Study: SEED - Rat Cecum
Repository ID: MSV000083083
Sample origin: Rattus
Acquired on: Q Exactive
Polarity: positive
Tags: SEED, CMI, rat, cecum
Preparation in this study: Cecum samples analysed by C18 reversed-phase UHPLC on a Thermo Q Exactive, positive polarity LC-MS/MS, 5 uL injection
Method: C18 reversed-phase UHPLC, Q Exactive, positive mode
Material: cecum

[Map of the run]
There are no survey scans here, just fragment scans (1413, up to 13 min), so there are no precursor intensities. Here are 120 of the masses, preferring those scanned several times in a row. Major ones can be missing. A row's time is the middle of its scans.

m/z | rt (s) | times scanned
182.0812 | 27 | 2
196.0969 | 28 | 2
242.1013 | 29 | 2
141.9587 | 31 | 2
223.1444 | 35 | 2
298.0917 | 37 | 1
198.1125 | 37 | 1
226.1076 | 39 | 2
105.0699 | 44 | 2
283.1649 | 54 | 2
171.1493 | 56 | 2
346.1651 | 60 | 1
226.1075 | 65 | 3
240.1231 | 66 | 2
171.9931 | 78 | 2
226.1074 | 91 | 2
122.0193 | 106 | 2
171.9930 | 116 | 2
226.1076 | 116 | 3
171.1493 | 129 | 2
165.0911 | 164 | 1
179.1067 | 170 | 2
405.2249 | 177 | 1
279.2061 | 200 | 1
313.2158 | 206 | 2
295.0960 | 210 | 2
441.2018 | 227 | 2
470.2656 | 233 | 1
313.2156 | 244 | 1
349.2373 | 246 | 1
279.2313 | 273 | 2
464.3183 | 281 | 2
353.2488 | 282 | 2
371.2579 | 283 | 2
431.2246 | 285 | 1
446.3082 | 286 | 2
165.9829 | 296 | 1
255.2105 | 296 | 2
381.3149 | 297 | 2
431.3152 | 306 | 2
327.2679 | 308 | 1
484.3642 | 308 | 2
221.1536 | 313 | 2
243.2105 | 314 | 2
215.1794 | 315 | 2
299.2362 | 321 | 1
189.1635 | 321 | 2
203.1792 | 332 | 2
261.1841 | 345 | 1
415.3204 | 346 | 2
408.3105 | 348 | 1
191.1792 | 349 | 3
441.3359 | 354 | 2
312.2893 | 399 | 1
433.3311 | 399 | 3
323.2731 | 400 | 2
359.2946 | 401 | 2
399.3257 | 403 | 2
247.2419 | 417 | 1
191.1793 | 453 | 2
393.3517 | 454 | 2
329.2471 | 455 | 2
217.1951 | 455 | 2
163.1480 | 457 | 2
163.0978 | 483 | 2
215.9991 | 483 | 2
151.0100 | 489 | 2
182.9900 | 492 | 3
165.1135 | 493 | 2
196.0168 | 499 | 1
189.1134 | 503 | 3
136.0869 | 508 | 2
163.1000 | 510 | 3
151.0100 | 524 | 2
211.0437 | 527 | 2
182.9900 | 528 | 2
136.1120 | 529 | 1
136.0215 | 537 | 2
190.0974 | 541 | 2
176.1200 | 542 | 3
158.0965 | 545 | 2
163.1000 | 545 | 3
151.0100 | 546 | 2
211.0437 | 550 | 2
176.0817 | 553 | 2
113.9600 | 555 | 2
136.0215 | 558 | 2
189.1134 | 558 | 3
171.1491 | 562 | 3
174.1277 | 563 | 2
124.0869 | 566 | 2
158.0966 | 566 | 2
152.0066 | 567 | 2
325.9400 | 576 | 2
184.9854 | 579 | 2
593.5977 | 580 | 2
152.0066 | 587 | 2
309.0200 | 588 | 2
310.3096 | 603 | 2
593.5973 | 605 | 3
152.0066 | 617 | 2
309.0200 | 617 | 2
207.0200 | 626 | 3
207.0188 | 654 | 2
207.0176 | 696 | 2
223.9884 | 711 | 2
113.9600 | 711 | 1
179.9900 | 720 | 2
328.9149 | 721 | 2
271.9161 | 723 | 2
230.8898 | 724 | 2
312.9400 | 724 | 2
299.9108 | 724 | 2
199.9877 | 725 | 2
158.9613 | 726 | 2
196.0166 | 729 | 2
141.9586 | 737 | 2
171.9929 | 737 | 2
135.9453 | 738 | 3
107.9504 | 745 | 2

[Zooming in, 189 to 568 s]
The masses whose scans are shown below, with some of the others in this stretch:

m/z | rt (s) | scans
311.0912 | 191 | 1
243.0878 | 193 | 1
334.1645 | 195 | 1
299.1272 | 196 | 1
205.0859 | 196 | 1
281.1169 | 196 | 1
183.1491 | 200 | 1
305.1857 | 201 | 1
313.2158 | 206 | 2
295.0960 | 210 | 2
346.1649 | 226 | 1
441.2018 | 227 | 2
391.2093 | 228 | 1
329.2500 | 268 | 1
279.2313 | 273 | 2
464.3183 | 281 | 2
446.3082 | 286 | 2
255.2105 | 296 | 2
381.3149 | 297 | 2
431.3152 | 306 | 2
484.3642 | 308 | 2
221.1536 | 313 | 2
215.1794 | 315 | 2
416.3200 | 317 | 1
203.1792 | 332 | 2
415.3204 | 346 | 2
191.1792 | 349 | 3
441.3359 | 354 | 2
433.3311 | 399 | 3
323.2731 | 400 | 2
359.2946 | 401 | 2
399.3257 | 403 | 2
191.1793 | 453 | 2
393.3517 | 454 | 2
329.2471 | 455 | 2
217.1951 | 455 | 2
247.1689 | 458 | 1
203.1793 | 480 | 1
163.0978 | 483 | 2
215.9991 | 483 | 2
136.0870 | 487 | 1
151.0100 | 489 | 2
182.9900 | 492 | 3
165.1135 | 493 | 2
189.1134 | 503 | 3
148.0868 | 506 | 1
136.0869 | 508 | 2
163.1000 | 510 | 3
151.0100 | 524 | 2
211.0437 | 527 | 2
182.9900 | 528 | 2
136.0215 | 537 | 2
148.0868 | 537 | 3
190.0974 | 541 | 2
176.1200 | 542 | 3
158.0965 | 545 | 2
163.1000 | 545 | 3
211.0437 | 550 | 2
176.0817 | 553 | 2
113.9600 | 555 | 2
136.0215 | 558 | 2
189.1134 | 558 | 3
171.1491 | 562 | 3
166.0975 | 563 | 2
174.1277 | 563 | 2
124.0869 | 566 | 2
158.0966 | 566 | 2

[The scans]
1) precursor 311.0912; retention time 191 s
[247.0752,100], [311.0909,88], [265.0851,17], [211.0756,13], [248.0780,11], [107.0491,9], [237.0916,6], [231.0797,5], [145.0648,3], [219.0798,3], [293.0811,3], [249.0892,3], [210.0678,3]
Ion C18H15O5+, likely [M+H]+ of C18H14O5; structure open. (p = 0.97).
Peak formulas, by exact mass: 107.0491: C7H7O+; 211.0756: C14H11O2+; 231.0797: C17H11O+ loss of CH4O4; 237.0916: C16H13O2+ loss of C2H2O3; 247.0752: C17H11O2+ loss of CH2O2 + H2O; 265.0851: C17H13O3+ loss of CH2O2; 311.0909: C18H15O5+ precursor

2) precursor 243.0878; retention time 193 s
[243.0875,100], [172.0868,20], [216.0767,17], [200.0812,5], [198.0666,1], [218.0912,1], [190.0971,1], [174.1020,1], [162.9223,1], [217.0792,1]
lumichrome, C12H10N4O2, [M+H]+, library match (level 2). SMILES Cc1cc2nc3[nH]c(=O)[nH]c(=O)c3nc2cc1C Isomers are not excluded.
Peak formulas, by exact mass: 172.0868: C10H10N3+ loss of C2HNO2; 198.0666: C11H8N3O+ loss of CH3NO; 200.0812: C11H10N3O+ loss of HNCO; 216.0767: C11H10N3O2+ loss of HCN; 243.0875: C12H11N4O2+ precursor

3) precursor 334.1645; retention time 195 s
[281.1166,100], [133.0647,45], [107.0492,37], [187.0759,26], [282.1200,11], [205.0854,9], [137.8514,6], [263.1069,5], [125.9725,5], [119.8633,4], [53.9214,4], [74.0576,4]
Ion C18H24NO5+, likely [M+NH4]+ of C18H20O5; structure open. (p = 0.95).
Peak formulas, by exact mass: 107.0492: C7H7O+; 133.0647: C9H9O+; 187.0759: C12H11O2+; 205.0854: C12H13O3+; 263.1069: C18H15O2+; 281.1166: C18H17O3+ loss of 2 H2O + NH3

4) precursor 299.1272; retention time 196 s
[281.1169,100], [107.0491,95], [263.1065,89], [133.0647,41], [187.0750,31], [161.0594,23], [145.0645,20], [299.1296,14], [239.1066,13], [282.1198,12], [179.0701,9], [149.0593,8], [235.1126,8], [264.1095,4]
Enterolactone, C18H18O4, [M+H]+, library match (level 2). SMILES O=C1OCC(Cc2cccc(O)c2)C1Cc1cccc(O)c1 A positional isomer or stereoisomer could give the same spectrum.
Peak formulas, by exact mass: 107.0491: C7H7O+ (*Cc1cccc(O)c1); 133.0647: C9H9O+; 145.0645: C10H9O+; 149.0593: C9H9O2+; 161.0594: C10H9O2+; 179.0701: C10H11O3+; 187.0750: C12H11O2+; 235.1126: C17H15O+ loss of CH2O2 + H2O; 239.1066: C16H15O2+ loss of C2H4O2; 263.1065: C18H15O2+ loss of 2 H2O; 281.1169: C18H17O3+ loss of H2O; 299.1296: C18H19O4+ precursor

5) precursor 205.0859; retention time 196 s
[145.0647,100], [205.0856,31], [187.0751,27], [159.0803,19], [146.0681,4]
Composition C12H13O3+; not identified further. (p = 1.00).
Peak formulas, by exact mass: 145.0647: C10H9O+ loss of C2H4O2; 159.0803: C11H11O+ loss of CH2O2; 187.0751: C12H11O2+ loss of H2O; 205.0856: C12H13O3+ precursor

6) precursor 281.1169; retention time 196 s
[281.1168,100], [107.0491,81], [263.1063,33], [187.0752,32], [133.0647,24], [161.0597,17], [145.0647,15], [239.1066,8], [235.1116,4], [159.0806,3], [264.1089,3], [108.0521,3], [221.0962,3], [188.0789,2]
Comes out with scan 4, and the two masses fit one molecule, C18H18O4, as [M+H]+ there and [M+H-H2O]+ here. The ion is then C18H17O3+.
Peak formulas, by exact mass: 107.0491: C7H7O+; 133.0647: C9H9O+; 145.0647: C10H9O+; 159.0806: C11H11O+; 161.0597: C10H9O2+; 187.0752: C12H11O2+ loss of C6H6O; 235.1116: C17H15O+ loss of CH2O2; 239.1066: C16H15O2+ loss of C2H2O; 263.1063: C18H15O2+ loss of H2O; 281.1168: C18H17O3+ precursor

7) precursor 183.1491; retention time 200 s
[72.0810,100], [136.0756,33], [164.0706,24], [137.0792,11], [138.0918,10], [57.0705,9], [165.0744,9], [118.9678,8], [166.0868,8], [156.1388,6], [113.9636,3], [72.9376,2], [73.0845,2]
Composition C10H19N2O+; not identified further. (p = 0.98).
Peak formulas, by exact mass: 57.0705: C4H9+; 72.0810: C4H10N+; 138.0918: C8H12NO+ loss of C2H7N; 156.1388: C9H18NO+ loss of HCN

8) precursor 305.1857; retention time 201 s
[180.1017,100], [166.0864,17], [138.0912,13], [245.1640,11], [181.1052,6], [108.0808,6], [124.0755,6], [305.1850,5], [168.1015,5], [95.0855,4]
Composition C17H25N2O3+; not identified further. (p = 0.98).
Peak formulas, by exact mass: 95.0855: C7H11+; 108.0808: C7H10N+; 124.0755: C7H10NO+; 138.0912: C8H12NO+; 166.0864: C9H12NO2+; 168.1015: C9H14NO2+; 180.1017: C10H14NO2+; 245.1640: C15H21N2O+ loss of C2H4O2; 305.1850: C17H25N2O3+ precursor

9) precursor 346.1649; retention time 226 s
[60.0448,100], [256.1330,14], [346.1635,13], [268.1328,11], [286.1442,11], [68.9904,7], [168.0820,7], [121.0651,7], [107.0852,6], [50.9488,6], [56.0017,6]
Tentative composition C19H24NO5+. (p = 0.79).
Peak formulas, by exact mass: 60.0448: C2H6NO+; 107.0852: C8H11+; 121.0651: C8H9O+; 256.1330: C16H18NO2+ loss of C3H6O3; 268.1328: C17H18NO2+ loss of C2H6O3; 286.1442: C17H20NO3+ loss of C2H4O2; 346.1635: C19H24NO5+ precursor

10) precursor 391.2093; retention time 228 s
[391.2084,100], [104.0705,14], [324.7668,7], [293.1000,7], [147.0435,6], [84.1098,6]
Tentative composition C20H32NaO6+.

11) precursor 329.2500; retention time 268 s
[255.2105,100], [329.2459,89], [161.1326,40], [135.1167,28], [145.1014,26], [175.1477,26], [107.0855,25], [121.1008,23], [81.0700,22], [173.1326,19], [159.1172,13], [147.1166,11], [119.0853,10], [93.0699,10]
Small ions: 121.1008 C9H13+, 119.0853 C9H11+, 107.0855 C8H11+, 93.0699 C7H9+, 81.0700 C6H9+. No confident formula. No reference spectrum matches.

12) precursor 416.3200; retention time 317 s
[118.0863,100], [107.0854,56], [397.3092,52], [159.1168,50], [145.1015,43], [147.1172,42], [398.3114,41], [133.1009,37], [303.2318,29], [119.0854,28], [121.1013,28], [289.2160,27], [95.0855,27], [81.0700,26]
Small ions: 159.1168 C12H15+, 147.1172 C11H15+, 145.1015 C11H13+, 133.1009 C10H13+, 121.1013 C9H13+, 119.0854 C9H11+, 118.0863 C5H12NO2+, 107.0854 C8H11+, 95.0855 C7H11+, 81.0700 C6H9+. No confident formula. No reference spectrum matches.

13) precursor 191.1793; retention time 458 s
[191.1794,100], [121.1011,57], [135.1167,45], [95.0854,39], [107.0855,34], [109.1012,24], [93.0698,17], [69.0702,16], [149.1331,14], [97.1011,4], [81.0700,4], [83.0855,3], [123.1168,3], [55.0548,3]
Composition C14H23+; not identified further. (p = 1.00).
Peak formulas, by exact mass: 55.0548: C4H7+; 69.0702: C5H9+; 81.0700: C6H9+; 83.0855: C6H11+; 93.0698: C7H9+ loss of C7H14; 95.0854: C7H11+ loss of C7H12; 97.1011: C7H13+ loss of C7H10; 107.0855: C8H11+ loss of C6H12; 109.1012: C8H13+ loss of C6H10; 121.1011: C9H13+ loss of C5H10; 123.1168: C9H15+ loss of C5H8; 135.1167: C10H15+ loss of C4H8; 149.1331: C11H17+ loss of C3H6; 191.1794: C14H23+ precursor

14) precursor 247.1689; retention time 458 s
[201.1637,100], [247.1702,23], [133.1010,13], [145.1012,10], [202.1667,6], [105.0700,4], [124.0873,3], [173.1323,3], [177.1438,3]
Composition C16H23O2+; not identified further. (p = 1.00).
Peak formulas, by exact mass: 133.1010: C10H13+; 145.1012: C11H13+; 201.1637: C15H21+ loss of CH2O2; 247.1702: C16H23O2+ precursor

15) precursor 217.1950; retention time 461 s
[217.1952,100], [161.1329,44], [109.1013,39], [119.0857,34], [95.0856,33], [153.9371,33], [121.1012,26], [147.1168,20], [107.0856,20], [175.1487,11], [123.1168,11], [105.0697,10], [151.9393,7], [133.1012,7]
Composition C16H25+; not identified further. (p = 1.00).
Peak formulas, by exact mass: 95.0856: C7H11+; 105.0697: C8H9+; 107.0856: C8H11+; 109.1013: C8H13+; 119.0857: C9H11+ loss of C7H14; 121.1012: C9H13+ loss of C7H12; 123.1168: C9H15+ loss of C7H10; 133.1012: C10H13+ loss of C6H12; 147.1168: C11H15+ loss of C5H10; 161.1329: C12H17+ loss of C4H8; 175.1487: C13H19+ loss of C3H6; 217.1952: C16H25+ precursor

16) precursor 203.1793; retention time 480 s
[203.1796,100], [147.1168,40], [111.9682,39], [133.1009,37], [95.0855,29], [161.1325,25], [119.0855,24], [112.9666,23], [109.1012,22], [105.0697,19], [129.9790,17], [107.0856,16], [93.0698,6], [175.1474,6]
Composition C15H23+; not identified further. (p = 1.00).
Peak formulas, by exact mass: 93.0698: C7H9+; 95.0855: C7H11+; 105.0697: C8H9+ loss of C7H14; 107.0856: C8H11+ loss of C7H12; 109.1012: C8H13+ loss of C7H10; 119.0855: C9H11+ loss of C6H12; 133.1009: C10H13+ loss of C5H10; 147.1168: C11H15+ loss of C4H8; 161.1325: C12H17+ loss of C3H6; 175.1474: C13H19+ loss of C2H4; 203.1796: C15H23+ precursor

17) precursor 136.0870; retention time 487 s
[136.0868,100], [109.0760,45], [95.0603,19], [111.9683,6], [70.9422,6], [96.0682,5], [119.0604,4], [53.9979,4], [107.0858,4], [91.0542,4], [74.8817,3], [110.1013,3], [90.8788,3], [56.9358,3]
Composition C7H10N3+; not identified further. (p = 1.00).
Peak formulas, by exact mass: 95.0603: C5H7N2+ loss of C2H3N; 109.0760: C6H9N2+ loss of HCN; 119.0604: C7H7N2+ loss of NH3; 136.0868: C7H10N3+ precursor

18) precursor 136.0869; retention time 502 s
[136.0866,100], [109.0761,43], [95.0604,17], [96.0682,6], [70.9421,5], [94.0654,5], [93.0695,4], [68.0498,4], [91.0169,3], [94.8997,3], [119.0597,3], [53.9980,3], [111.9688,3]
Composition C7H10N3+; not identified further. (p = 1.00).
Peak formulas, by exact mass: 68.0498: C4H6N+ loss of C3H4N2; 94.0654: C6H8N+ loss of CH2N2; 95.0604: C5H7N2+ loss of C2H3N; 109.0761: C6H9N2+ loss of HCN; 119.0597: C7H7N2+ loss of NH3; 136.0866: C7H10N3+ precursor

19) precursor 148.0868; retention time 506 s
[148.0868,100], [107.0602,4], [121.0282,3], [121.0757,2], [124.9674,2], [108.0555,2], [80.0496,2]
Composition C8H10N3+; not identified further. (p = 1.00).
Peak formulas, by exact mass: 80.0496: C5H6N+ loss of C3H4N2; 107.0602: C6H7N2+ loss of C2H3N; 108.0555: C5H6N3+ loss of C3H4; 121.0757: C7H9N2+ loss of HCN; 148.0868: C8H10N3+ precursor

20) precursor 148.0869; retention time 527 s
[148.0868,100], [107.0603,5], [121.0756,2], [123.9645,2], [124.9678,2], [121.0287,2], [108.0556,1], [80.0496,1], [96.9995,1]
Composition C8H10N3+; not identified further. (p = 1.00).
Peak formulas, by exact mass: 80.0496: C5H6N+ loss of C3H4N2; 107.0603: C6H7N2+ loss of C2H3N; 108.0556: C5H6N3+ loss of C3H4; 121.0756: C7H9N2+ loss of HCN; 148.0868: C8H10N3+ precursor

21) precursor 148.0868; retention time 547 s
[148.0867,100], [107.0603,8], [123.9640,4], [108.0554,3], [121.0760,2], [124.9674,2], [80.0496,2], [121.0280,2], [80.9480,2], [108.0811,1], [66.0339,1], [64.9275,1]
Composition C8H10N3+; not identified further. (p = 1.00).
Peak formulas, by exact mass: 66.0339: C4H4N+ loss of C4H6N2; 80.0496: C5H6N+ loss of C3H4N2; 107.0603: C6H7N2+ loss of C2H3N; 108.0554: C5H6N3+ loss of C3H4; 108.0811: C7H10N+ loss of CN2; 121.0760: C7H9N2+ loss of HCN; 148.0867: C8H10N3+ precursor

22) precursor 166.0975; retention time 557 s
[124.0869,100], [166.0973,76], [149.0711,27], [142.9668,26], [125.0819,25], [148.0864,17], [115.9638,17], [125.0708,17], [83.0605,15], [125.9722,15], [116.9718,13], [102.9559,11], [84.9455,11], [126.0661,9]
Ion C8H12N3O+, likely [M+H]+ of C8H11N3O; structure open. (p = 0.94).
Peak formulas, by exact mass: 83.0605: C4H7N2+ loss of C4H5NO; 124.0869: C6H10N3+ loss of C2H2O; 125.0708: C6H9N2O+ loss of C2H3N; 126.0661: C5H8N3O+ loss of C3H4; 148.0864: C8H10N3+ loss of H2O; 149.0711: C8H9N2O+ loss of NH3; 166.0973: C8H12N3O+ precursor

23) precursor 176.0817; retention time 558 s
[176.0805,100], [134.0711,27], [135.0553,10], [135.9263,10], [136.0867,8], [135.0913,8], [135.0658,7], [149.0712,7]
Composition C9H10N3O+; not identified further. (p = 0.99).
Peak formulas, by exact mass: 134.0711: C7H8N3+ loss of C2H2O; 135.0553: C7H7N2O+ loss of C2H3N; 149.0712: C8H9N2O+ loss of HCN; 176.0805: C9H10N3O+ precursor

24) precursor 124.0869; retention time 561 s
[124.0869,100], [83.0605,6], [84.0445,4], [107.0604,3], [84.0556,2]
Composition C6H10N3+; not identified further. (p = 1.00).
Peak formulas, by exact mass: 83.0605: C4H7N2+ loss of C2H3N; 84.0556: C3H6N3+ loss of C3H4; 107.0604: C6H7N2+ loss of NH3; 124.0869: C6H10N3+ precursor

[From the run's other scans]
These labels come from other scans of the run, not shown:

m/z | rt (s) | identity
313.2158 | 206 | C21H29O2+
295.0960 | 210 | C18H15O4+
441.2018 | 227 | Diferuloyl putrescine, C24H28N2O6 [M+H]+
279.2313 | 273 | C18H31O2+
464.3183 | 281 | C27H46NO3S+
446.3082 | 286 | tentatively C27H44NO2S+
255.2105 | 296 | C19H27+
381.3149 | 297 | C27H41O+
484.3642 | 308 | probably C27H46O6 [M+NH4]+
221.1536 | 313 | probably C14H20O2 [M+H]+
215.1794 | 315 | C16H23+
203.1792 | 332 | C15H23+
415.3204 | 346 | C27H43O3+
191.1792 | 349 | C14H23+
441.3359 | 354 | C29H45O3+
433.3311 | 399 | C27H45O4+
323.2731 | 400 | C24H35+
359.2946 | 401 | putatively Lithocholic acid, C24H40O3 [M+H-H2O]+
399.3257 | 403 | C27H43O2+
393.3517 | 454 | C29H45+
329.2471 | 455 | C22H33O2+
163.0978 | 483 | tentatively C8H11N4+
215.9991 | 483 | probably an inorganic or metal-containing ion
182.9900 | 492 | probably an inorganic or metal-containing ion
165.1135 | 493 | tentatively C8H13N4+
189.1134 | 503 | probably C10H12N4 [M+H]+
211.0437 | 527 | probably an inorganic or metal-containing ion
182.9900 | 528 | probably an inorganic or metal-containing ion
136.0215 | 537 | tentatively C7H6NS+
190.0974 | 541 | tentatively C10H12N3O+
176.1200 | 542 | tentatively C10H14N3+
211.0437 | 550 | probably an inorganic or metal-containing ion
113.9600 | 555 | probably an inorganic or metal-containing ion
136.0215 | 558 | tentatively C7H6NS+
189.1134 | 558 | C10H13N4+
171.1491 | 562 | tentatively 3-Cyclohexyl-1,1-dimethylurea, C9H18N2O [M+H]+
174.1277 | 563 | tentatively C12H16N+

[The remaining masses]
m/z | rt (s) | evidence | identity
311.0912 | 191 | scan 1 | probably C18H14O5 [M+H]+
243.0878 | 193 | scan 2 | putatively lumichrome, C12H10N4O2 [M+H]+
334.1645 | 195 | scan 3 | probably C18H20O5 [M+NH4]+
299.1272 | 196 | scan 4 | putatively Enterolactone, C18H18O4 [M+H]+
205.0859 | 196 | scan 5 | C12H13O3+
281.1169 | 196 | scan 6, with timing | probably [M+H-H2O]+ of the molecule that gives 299.1272 (putatively Enterolactone)
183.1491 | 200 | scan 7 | C10H19N2O+
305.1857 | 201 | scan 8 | C17H25N2O3+
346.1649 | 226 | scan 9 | tentatively C19H24NO5+
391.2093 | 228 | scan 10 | tentatively C20H32NaO6+
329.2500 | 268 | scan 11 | unassigned
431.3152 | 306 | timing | probably [M+H-2H2O]+ of the molecule that gives 484.3642 (C27H46O6)
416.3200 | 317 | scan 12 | unassigned
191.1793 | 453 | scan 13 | C14H23+
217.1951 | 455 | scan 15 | C16H25+
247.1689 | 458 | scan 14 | C16H23O2+
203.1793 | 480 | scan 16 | C15H23+
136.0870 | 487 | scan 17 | C7H10N3+
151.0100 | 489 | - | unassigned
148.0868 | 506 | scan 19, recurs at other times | C8H10N3+ (perhaps background, or a peak's tail)
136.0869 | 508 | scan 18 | C7H10N3+
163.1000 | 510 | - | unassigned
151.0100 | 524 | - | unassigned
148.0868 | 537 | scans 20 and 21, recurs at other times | C8H10N3+ (perhaps background, or a peak's tail)
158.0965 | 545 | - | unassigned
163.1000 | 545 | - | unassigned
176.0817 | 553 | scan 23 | C9H10N3O+
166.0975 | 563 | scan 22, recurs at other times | probably C8H11N3O [M+H]+ (perhaps background, or a peak's tail)
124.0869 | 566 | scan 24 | C6H10N3+
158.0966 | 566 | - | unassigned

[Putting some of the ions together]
- At 196 s, 2 masses probably come from one molecule, putatively Enterolactone (C18H18O4): 299.1272 [M+H]+ and 281.1169 [M+H-H2O]+.
- At 308 s, 2 masses probably come from one molecule, C27H46O6: 484.3642 [M+NH4]+ and 431.3152 [M+H-2H2O]+.